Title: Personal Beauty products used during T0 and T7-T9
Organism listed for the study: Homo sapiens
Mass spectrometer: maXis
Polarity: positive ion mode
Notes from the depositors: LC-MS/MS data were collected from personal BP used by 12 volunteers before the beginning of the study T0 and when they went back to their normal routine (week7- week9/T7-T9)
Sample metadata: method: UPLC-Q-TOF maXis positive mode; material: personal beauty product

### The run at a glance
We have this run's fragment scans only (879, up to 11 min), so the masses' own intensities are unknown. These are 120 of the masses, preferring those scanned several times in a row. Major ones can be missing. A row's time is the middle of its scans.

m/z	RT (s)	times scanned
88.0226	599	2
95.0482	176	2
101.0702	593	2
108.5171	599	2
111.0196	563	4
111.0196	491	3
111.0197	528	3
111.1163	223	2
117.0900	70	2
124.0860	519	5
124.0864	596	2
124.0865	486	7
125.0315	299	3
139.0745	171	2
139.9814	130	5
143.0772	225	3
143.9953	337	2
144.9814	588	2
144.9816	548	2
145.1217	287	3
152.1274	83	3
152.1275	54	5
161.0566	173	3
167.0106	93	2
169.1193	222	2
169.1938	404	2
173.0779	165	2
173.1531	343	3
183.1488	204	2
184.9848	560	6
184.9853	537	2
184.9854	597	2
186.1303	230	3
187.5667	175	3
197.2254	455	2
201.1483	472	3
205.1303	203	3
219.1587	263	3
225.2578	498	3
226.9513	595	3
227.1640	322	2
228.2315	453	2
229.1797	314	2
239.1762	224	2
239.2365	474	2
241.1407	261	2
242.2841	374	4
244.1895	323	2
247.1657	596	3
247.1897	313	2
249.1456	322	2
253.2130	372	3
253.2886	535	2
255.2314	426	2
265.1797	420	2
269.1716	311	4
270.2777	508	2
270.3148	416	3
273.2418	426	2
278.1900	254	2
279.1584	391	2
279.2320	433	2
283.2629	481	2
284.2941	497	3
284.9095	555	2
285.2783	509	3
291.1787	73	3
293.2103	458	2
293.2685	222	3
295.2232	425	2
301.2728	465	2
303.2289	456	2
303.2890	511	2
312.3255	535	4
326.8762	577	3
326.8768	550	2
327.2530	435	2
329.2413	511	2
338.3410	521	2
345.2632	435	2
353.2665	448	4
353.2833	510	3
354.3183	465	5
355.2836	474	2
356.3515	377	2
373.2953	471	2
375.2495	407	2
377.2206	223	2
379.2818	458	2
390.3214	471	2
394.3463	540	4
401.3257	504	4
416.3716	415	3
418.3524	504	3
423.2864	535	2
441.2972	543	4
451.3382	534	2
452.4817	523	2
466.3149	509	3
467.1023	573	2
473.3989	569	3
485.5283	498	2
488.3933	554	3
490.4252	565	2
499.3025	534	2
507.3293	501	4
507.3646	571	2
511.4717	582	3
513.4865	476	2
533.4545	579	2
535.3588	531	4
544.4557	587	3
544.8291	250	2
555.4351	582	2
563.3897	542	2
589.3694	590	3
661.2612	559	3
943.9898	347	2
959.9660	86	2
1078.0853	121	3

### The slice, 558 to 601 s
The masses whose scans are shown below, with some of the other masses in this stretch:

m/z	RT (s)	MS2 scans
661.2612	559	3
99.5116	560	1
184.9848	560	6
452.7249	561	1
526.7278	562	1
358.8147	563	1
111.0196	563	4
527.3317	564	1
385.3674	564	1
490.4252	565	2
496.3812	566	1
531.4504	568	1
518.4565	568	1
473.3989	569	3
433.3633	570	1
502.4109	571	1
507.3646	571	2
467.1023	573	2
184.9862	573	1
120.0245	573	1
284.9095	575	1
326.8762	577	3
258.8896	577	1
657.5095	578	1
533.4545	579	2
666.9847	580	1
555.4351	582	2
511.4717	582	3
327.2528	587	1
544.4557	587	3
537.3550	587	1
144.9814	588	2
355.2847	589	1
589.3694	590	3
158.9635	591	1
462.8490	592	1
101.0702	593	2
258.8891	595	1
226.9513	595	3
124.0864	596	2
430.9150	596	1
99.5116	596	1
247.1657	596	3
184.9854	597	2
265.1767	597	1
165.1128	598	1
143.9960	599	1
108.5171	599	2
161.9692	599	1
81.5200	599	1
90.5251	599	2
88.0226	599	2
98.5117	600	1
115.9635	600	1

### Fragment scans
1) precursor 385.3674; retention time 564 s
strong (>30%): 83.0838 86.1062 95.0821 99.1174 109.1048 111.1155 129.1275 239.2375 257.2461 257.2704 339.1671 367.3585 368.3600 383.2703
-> Tentative composition C24H49O3+. Some main peaks are unassigned, so the spectrum may be mixed.

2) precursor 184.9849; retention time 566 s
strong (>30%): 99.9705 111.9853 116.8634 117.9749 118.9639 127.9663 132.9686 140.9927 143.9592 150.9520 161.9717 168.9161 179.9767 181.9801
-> Reads as inorganic or metal-containing ion. A better scan would help confirm this. Confidence 0.78.

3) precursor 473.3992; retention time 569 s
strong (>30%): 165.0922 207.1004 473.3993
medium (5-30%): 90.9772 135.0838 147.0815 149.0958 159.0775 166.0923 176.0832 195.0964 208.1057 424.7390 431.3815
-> [M+H]+ of C31H52O3; probably alpha-TOCHOPHERYL ACETATE, CC(=O)Oc1c(C)c(C)c2c(c1C)CCC(C)(CCCC(C)CCCC(C)CCCC(C)C)O2 or a near isomer. Confidence 0.90.
Ranked candidates for C31H52O3 [M+H]+:
- alpha-TOCHOPHERYL ACETATE, CC(=O)Oc1c(C)c(C)c2c(c1C)CCC(C)(CCCC(C)CCCC(C)CCCC(C)C)O2: 34%
- CC(=O)Oc1c(C)c(C)c2c(c1C)CCC(C)(CCCCC(C)CCCC(C)CCC(C)C)O2: 19%
- CCC(C)CCCC(C)CCCC(C)CCC1(C)CCc2c(C)c(OC(C)=O)c(C)c(C)c2O1: 5%
- CCC(CCCC(C)CCCC(C)C)CCC1(C)CCc2c(C)c(OC(C)=O)c(C)c(C)c2O1: 5%
- other: 37%
Fragment ions:
- 147.0815: C10H11O+
- 149.0958: C10H13O+
- 165.0922: C10H13O2+
- 207.1004: C12H15O3+
- 473.3993: precursor

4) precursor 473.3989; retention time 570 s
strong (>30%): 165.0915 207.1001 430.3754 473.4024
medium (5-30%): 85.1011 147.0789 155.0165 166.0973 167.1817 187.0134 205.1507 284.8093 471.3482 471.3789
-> Tentatively alpha-TOCHOPHERYL ACETATE, CC(=O)Oc1c(C)c(C)c2c(c1C)CCC(C)(CCCC(C)CCCC(C)CCCC(C)C)O2 or a related isomer (C31H52O3, [M+H]+). Some main peaks are unassigned, so the spectrum may be mixed.

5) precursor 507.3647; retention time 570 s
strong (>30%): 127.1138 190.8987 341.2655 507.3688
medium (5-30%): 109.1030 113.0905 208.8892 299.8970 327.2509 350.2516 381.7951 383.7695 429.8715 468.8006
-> Tentative composition C28H52NaO6+. This ion alone may not settle the call. Some main peaks are unassigned, so the spectrum may be mixed.

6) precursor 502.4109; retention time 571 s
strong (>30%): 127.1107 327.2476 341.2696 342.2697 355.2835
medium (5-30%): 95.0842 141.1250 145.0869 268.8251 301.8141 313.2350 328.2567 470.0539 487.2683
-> Tentative composition C28H56NO6+.

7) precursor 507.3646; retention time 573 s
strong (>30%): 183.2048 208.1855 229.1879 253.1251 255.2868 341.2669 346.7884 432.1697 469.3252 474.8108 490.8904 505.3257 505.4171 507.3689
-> Tentative composition C28H52NaO6+. This ion alone may not settle the call. Some main peaks are unassigned, so the spectrum may be mixed.

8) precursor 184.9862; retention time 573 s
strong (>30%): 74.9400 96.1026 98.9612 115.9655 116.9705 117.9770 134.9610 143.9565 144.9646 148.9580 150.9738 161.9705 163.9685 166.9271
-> Reads as inorganic or metal-containing ion. A better scan would help confirm this. Confidence 0.78.

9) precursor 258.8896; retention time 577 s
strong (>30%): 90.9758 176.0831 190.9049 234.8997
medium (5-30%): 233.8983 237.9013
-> Reads as inorganic or metal-containing ion. A better scan would help confirm this. Confidence 0.77.

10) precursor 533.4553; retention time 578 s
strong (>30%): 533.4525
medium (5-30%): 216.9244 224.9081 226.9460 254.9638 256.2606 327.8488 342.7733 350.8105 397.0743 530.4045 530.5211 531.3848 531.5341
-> Tentative composition C34H61O4+. This ion alone may not settle the call.

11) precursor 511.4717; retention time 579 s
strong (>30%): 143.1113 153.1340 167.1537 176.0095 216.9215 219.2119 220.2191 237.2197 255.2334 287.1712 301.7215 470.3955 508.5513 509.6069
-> Tentative composition C32H63O4+. A better scan would help confirm this. Some main peaks are unassigned, so the spectrum may be mixed.

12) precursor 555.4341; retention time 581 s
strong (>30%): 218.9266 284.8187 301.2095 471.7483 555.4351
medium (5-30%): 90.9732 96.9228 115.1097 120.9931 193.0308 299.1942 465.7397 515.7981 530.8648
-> Tentative composition C34H60NaO4+. This ion alone may not settle the call. Some main peaks are unassigned, so the spectrum may be mixed.

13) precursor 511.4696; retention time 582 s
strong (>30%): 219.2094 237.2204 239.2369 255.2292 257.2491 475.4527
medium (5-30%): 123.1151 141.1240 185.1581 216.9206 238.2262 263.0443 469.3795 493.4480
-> Tentative composition C32H63O4+. Some main peaks are unassigned, so the spectrum may be mixed.

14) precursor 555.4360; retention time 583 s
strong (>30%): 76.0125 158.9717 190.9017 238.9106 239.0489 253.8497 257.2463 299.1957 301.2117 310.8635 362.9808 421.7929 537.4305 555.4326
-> Tentative composition C34H60NaO4+. This ion alone may not settle the call. Some main peaks are unassigned, so the spectrum may be mixed.

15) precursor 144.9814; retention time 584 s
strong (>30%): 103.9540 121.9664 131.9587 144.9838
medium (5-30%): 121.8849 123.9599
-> Tentative composition C2H7ClO3P+. Some main peaks are unassigned, so the spectrum may be mixed.

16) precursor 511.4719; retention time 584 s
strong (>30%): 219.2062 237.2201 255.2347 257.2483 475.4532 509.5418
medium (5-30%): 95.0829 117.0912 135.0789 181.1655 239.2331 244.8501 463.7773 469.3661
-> Tentative composition C32H63O4+. Some main peaks are unassigned, so the spectrum may be mixed.

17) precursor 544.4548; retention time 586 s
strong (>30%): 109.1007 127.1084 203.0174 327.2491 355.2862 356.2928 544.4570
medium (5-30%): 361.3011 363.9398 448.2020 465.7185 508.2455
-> Tentative composition C31H62NO6+.

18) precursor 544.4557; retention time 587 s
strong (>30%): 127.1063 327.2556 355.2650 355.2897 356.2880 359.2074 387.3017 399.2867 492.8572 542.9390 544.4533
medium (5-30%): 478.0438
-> Tentative composition C31H62NO6+.

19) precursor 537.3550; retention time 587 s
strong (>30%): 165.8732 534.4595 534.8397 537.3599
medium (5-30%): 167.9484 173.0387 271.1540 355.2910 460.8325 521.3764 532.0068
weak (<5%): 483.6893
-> Tentative composition C29H54KO6+. This ion alone may not settle the call.

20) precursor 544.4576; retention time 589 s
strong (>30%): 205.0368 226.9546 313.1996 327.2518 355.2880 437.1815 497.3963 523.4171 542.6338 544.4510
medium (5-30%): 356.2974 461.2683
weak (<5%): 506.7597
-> Tentative composition C31H62NO6+.

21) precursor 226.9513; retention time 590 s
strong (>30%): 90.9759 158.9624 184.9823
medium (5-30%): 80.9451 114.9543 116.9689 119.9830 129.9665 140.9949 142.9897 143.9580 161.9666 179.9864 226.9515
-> Reads as salt cluster ion. A better scan would help confirm this. Confidence 0.77.

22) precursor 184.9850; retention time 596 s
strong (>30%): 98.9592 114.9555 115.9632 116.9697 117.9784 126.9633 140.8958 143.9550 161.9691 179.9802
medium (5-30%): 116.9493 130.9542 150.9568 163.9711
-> Reads as inorganic or metal-containing ion. A better scan would help confirm this. Confidence 0.78.

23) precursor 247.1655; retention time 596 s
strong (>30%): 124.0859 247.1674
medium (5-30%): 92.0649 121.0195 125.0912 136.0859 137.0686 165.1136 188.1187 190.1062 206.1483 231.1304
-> Tentative composition C12H19N6+. A better scan would help confirm this. Confidence 0.90.
Fragment ions:
- 124.0859: C6H10N3+
- 136.0859: C7H10N3+
- 165.1136: C8H13N4+ (C4H6N2 lost)
- 188.1187: C11H14N3+ (CH5N3 lost)
- 247.1674: precursor

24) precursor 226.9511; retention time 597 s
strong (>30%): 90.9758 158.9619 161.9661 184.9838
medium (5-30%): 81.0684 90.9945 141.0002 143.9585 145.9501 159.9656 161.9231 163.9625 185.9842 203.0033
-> Reads as salt cluster ion. Confidence 0.80.

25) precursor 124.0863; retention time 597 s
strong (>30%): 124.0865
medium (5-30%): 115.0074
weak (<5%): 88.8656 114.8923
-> Tentative composition C6H10N3+. A better scan would help confirm this.

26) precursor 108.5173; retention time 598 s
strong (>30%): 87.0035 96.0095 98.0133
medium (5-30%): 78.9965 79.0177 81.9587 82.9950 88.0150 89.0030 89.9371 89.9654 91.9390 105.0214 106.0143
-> Unassigned.

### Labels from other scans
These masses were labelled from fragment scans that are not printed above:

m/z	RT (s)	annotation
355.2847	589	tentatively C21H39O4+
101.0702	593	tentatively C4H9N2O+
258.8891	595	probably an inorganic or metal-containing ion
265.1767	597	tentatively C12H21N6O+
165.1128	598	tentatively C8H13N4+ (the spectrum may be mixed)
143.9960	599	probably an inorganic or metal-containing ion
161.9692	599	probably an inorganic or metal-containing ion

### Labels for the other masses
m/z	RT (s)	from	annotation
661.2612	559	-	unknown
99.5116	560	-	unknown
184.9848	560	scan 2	probably an inorganic or metal-containing ion
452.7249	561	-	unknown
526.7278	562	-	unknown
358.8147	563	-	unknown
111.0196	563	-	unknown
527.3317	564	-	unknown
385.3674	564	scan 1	tentatively C24H49O3+ (the spectrum may be mixed)
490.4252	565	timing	probably [M+NH4]+ of the molecule that gives 473.3989 (likely alpha-TOCHOPHERYL ACETATE or an isomer)
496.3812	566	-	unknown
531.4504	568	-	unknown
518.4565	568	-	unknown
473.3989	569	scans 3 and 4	likely alpha-TOCHOPHERYL ACETATE or an isomer, C31H52O3 [M+H]+
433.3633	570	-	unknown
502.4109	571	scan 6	tentatively C28H56NO6+
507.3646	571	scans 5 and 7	tentatively C28H52NaO6+ (the spectrum may be mixed)
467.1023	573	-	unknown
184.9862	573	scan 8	probably an inorganic or metal-containing ion
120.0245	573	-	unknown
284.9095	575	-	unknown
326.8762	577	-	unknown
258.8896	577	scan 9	probably an inorganic or metal-containing ion
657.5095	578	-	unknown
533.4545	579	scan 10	tentatively C34H61O4+
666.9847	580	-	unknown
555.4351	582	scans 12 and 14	tentatively C34H60NaO4+ (the spectrum may be mixed)
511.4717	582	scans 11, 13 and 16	tentatively C32H63O4+ (the spectrum may be mixed)
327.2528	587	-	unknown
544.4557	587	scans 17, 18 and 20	tentatively C31H62NO6+
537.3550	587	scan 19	tentatively C29H54KO6+
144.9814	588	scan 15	tentatively C2H7ClO3P+ (the spectrum may be mixed)
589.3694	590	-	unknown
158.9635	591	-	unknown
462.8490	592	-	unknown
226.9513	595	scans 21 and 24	probably a salt cluster ion
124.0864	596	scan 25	tentatively C6H10N3+
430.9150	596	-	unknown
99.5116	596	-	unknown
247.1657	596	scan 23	tentatively C12H19N6+
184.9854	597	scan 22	probably an inorganic or metal-containing ion
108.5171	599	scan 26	unknown
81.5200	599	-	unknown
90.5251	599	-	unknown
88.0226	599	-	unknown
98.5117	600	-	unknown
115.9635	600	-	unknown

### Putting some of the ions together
- At 569 s, 2 masses probably come from one molecule, likely alpha-TOCHOPHERYL ACETATE or an isomer (C31H52O3): 473.3989 [M+H]+ and 490.4252 [M+NH4]+.